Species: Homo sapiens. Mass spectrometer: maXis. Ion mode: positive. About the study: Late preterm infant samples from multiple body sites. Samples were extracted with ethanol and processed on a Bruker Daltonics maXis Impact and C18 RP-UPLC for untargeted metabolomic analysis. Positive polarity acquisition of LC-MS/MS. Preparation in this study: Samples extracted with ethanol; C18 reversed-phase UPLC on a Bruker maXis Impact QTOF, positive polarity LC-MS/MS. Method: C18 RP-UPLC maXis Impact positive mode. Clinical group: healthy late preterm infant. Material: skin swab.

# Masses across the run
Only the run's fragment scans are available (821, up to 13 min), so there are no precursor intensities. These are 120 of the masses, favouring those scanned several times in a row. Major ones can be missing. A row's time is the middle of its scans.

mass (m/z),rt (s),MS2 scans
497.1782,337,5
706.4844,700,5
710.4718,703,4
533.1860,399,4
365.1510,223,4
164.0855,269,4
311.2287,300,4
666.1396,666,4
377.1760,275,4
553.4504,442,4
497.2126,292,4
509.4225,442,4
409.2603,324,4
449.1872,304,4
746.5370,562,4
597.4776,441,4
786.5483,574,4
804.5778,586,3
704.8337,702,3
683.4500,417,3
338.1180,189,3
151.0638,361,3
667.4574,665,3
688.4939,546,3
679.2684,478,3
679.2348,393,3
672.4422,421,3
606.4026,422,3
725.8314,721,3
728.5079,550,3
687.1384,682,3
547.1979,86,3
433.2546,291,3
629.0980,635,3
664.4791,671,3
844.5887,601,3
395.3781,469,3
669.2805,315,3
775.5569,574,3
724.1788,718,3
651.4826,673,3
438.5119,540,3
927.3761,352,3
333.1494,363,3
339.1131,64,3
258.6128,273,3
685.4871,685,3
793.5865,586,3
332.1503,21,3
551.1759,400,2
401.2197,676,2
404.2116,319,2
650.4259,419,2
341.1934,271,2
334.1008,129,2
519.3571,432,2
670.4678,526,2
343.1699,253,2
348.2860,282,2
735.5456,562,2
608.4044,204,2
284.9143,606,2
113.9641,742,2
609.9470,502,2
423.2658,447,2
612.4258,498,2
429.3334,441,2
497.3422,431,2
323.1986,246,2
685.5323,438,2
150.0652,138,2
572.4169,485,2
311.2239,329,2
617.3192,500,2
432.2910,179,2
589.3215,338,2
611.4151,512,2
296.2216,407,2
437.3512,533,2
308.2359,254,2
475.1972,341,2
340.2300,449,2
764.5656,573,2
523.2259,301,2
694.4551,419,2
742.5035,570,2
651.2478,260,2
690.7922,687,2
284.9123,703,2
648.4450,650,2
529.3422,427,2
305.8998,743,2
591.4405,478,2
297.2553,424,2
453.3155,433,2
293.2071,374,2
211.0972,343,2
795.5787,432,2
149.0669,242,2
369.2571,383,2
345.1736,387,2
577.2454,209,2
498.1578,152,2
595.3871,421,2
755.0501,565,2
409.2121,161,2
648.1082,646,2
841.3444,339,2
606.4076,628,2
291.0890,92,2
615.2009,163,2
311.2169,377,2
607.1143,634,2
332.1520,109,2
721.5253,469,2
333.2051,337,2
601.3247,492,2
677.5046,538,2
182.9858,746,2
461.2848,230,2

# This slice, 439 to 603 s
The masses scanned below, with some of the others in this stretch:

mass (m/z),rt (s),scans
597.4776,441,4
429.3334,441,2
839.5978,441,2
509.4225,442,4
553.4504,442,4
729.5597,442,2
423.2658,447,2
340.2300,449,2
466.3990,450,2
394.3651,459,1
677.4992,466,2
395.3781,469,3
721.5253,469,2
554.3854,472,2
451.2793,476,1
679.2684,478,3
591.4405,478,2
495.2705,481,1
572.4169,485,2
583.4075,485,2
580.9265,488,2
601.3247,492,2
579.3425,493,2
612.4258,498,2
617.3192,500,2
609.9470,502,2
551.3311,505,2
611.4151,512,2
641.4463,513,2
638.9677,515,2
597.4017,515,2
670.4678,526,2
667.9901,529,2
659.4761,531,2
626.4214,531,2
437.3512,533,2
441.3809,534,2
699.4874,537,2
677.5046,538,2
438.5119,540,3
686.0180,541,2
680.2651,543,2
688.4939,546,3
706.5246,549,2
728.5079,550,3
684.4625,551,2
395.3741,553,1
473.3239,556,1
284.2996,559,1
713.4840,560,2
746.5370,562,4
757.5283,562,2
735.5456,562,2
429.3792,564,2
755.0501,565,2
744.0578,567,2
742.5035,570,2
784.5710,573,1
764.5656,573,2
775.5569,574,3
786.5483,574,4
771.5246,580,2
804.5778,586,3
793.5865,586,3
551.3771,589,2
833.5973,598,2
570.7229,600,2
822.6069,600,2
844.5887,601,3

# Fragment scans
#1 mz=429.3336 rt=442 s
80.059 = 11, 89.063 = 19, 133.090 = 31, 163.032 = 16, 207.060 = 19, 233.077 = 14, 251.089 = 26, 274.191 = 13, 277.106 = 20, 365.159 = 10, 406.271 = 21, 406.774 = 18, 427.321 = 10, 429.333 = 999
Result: Tentative composition C23H45N2O5+. This ion alone may not settle the call.

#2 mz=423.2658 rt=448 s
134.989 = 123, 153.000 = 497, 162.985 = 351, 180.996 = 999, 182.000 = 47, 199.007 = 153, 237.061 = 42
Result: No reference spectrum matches. Ranked ion formulas (unconfirmed): C23H39N2O3S+, score 0.10.

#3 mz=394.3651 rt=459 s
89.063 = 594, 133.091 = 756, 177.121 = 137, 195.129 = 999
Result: Tentative composition C23H49NNaO2+. This ion alone may not settle the call. Much of the strong signal is not assigned to this ion.

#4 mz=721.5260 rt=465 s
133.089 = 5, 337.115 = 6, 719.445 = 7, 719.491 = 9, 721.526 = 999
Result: Tentative composition C40H74NaO9+. This ion alone may not settle the call.

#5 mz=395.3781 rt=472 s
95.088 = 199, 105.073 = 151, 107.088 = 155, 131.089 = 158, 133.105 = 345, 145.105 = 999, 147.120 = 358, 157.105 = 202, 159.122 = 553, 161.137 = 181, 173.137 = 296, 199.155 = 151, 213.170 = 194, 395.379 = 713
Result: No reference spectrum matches. Formula: undetermined.

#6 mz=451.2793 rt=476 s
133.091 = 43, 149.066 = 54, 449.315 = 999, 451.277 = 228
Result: Tentative composition C27H40NaO4+. This ion alone may not settle the call. Much of the strong signal is not assigned to this ion.

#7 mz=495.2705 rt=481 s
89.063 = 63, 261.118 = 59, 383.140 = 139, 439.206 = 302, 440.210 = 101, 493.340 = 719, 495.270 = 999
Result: Tentative composition C30H40O4P+. This scan alone may not settle the call.

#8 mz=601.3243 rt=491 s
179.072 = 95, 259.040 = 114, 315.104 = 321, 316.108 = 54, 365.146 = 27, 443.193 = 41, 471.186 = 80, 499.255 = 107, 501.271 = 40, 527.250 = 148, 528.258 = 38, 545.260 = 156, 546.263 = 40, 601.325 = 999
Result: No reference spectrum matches. Ranked ion formulas (unconfirmed): C30H49O12+, score 0.26. Precursor loses C4H8 to 545.260.

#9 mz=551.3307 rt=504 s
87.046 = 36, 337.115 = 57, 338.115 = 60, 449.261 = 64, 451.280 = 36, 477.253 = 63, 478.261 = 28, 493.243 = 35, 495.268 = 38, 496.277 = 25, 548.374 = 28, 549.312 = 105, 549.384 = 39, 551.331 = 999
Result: Tentative composition C33H44FN2O4+. This scan alone may not settle the call.
Fragment ions:
551.331 = precursor
495.268 = C29H36FN2O4+ (loss of C4H8)
477.253 = C29H34FN2O3+ (loss of C4H10O)
337.115 = C19H17N2O4+
Candidates for C33H43FN2O4 [M+H]+, with the chance of each:
27% Cc1nc2c(cc(C3CCC(C)(C)CC3)n2C)c(-c2cc(F)c3c(c2C)CCCO3)c1C(OC(C)(C)C)C(=O)O
73% something else

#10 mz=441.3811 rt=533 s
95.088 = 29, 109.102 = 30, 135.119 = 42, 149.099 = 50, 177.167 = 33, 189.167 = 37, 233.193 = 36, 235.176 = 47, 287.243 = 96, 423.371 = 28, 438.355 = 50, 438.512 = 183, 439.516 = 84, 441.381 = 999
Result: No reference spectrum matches. Formula: undetermined. Precursor loses H2O to 423.371. Low-mass fragments fit 135.119 C10H15+, 109.102 C8H13+.

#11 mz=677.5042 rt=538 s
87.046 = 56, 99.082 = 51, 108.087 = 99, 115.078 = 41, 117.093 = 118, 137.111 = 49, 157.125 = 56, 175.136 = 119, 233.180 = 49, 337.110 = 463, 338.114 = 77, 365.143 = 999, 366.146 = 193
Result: Tentative composition C37H70N2NaO7+. This scan alone may not settle the call.

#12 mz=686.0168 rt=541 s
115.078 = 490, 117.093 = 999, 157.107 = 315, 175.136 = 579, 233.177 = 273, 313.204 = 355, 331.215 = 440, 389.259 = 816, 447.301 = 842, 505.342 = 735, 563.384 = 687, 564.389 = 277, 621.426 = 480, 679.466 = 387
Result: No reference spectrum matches. Formula: undetermined. Low-mass fragments fit 117.093 C6H13O2+.

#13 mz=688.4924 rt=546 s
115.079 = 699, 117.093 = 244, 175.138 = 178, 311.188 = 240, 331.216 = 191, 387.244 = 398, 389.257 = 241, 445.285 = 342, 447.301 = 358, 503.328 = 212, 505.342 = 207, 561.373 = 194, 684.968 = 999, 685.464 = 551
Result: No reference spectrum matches. Formula: undetermined. Low-mass fragments fit 117.093 C6H13O2+.

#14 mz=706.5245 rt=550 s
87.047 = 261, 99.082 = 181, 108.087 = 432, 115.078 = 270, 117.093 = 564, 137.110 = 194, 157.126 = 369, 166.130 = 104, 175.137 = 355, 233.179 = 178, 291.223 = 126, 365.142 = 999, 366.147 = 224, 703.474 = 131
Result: Tentative composition C41H73NO6P+. This ion alone may not settle the call.

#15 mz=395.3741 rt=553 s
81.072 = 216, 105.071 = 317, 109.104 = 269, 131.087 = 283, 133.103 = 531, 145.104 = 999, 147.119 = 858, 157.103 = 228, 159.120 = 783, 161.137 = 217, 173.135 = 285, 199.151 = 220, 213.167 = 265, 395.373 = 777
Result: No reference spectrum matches. Formula: undetermined. Low-mass fragments fit 81.072 C6H9+.

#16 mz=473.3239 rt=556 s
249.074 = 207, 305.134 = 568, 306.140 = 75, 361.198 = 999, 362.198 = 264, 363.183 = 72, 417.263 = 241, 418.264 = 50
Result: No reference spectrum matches. Ranked ion formulas (unconfirmed): C24H45N2O7+, score 0.09. Precursor loses C4H8 to 417.263.

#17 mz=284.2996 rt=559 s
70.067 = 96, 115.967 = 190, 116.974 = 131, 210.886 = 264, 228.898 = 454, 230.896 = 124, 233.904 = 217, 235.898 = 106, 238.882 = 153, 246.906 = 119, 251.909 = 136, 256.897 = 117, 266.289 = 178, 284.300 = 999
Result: Reads as inorganic or metal-containing ion.

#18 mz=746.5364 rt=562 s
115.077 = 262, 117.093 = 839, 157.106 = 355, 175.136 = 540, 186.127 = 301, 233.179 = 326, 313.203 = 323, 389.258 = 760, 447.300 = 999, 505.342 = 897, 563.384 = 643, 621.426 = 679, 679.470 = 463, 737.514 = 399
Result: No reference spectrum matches. Formula: undetermined. Low-mass fragments fit 115.077 C6H11O2+.

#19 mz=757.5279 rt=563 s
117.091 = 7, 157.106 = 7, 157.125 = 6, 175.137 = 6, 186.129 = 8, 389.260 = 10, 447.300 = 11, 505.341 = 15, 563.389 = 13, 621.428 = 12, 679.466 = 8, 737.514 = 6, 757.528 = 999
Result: Tentative composition C42H75N2NaO6P+. This ion alone may not settle the call.
Fragment ions:
757.528 = precursor
186.129 = C13H16N+
117.091 = C6H13O2+

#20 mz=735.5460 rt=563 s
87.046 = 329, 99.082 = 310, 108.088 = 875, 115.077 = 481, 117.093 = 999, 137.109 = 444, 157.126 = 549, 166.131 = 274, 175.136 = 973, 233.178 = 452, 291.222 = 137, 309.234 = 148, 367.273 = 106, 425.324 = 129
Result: Tentative composition C42H76N2O6P+. This scan alone may not settle the call.
Fragment ions:
117.093 = C6H13O2+
115.077 = C6H11O2+
99.082 = C6H11O+
87.046 = C4H7O2+

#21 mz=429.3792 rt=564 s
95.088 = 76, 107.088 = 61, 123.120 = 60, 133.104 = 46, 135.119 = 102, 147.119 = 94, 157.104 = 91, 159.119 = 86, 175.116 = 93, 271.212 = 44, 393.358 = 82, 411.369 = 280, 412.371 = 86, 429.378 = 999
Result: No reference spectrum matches. Formula: undetermined. Precursor loses H2O to 411.369, 2 H2O to 393.358. Low-mass fragments fit 135.119 C10H15+, 95.088 C7H11+.

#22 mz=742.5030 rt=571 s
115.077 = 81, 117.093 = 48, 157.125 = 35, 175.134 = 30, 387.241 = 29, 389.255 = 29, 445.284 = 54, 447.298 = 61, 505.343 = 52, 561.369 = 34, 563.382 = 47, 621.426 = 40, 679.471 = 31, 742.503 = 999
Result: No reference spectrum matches. Ranked ion formulas (unconfirmed): C40H72NO11+, score 0.09. Low-mass fragments fit 117.093 C6H13O2+, 115.077 C6H11O2+.

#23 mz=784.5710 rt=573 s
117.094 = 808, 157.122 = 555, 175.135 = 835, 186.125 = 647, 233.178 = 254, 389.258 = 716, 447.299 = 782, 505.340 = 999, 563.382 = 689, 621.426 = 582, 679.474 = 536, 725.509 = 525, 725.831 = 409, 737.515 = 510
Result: Tentative composition C44H83NO6PS+. This scan alone may not settle the call.
Fragment ions:
175.135 = C9H19O3+
157.122 = C9H17O2+

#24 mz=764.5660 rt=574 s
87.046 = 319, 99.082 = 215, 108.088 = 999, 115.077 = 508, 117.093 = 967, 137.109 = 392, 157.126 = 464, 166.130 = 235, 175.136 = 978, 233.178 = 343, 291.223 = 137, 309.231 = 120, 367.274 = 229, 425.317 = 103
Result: Tentative composition C44H79NO7P+. This scan alone may not settle the call.
Fragment ions:
425.317 = C25H46O3P+
117.093 = C6H13O2+
115.077 = C6H11O2+
99.082 = C6H11O+
87.046 = C4H7O2+

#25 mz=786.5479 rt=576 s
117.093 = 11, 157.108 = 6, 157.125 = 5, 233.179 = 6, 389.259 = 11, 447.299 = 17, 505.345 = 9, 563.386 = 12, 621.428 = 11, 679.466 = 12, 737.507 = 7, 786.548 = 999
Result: Probably PC O-36:6, C44H78NO7P, as [M+Na]+. This ion alone may not settle the call.
Fragment ions:
786.548 = precursor
117.093 = C6H13O2+

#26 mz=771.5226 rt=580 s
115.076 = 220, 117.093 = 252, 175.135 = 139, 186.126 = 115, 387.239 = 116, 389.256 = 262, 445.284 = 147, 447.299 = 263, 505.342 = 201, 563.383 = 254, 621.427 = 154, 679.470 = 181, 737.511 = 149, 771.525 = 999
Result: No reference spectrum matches. Formula: undetermined.

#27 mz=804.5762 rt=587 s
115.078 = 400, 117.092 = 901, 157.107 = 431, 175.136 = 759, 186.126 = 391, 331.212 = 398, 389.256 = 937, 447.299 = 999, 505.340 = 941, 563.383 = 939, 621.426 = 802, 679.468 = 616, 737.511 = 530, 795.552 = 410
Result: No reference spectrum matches. Formula: undetermined.

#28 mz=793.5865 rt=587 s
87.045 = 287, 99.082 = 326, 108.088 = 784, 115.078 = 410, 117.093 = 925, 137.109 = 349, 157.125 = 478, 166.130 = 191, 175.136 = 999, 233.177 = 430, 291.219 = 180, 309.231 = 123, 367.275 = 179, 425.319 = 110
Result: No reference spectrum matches. Formula: undetermined. Low-mass fragments fit 137.109 C8H13N2+, 117.093 C6H13O2+, 87.045 C4H7O2+.

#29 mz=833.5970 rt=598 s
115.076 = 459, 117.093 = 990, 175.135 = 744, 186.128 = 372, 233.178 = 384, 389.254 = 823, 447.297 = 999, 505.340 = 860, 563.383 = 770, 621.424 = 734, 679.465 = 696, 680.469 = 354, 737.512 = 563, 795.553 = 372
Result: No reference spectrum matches. Formula: undetermined. Low-mass fragments fit 117.093 C6H13O2+.

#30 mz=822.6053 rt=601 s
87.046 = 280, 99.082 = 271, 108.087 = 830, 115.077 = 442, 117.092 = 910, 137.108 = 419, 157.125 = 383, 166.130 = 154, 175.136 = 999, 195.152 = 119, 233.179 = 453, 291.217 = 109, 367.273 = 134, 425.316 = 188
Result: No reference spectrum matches. Formula: undetermined. Low-mass fragments fit 137.108 C8H13N2+, 115.077 C6H11O2+.

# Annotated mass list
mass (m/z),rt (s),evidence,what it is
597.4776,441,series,"probably an ethoxylated polymer, in a series 44.026 Da apart in neutral mass"
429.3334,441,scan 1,tentatively C23H45N2O5+
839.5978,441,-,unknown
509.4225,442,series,"probably an ethoxylated polymer, in a series 44.026 Da apart in neutral mass"
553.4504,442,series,"probably an ethoxylated polymer, in a series 44.026 Da apart in neutral mass"
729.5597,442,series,"probably an ethoxylated polymer, in a series 44.026 Da apart in neutral mass"
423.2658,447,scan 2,unknown
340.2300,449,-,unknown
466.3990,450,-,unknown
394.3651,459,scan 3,tentatively C23H49NNaO2+ (the spectrum may be mixed)
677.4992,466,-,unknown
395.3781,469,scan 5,unknown
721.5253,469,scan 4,tentatively C40H74NaO9+
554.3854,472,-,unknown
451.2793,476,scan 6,tentatively C27H40NaO4+ (the spectrum may be mixed)
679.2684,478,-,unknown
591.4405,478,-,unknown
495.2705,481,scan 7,tentatively C30H40O4P+
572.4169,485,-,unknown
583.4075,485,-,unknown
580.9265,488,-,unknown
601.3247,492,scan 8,unknown
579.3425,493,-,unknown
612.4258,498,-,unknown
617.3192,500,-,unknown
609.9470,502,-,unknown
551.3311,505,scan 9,tentatively C33H44FN2O4+
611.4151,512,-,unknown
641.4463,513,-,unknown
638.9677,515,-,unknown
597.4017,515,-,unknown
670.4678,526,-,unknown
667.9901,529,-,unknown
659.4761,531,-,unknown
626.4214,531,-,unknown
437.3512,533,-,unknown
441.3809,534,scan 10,unknown
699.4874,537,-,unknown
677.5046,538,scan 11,tentatively C37H70N2NaO7+
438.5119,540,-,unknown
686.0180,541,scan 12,unknown
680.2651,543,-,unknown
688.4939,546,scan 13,unknown
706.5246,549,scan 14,tentatively C41H73NO6P+
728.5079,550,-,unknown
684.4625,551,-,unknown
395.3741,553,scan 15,unknown
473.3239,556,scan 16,unknown
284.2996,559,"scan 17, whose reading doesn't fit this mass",unknown
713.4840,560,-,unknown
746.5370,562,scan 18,unknown
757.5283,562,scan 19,tentatively C42H75N2NaO6P+
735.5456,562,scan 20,tentatively C42H76N2O6P+
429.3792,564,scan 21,unknown
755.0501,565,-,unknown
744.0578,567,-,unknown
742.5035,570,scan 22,unknown
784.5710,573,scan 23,tentatively C44H83NO6PS+
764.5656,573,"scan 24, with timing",probably [M+H]+ of the molecule that gives 786.5483 (likely PC O-36:6)
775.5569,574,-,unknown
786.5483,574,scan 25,"likely PC O-36:6, C44H78NO7P [M+Na]+"
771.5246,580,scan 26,unknown
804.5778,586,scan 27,unknown
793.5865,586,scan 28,unknown
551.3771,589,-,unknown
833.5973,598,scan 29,unknown
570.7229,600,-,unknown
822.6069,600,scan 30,unknown
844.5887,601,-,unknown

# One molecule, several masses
- At 574 s, 2 masses probably come from one molecule, likely PC O-36:6 (C44H78NO7P): 786.5483 [M+Na]+ and 764.5656 [M+H]+.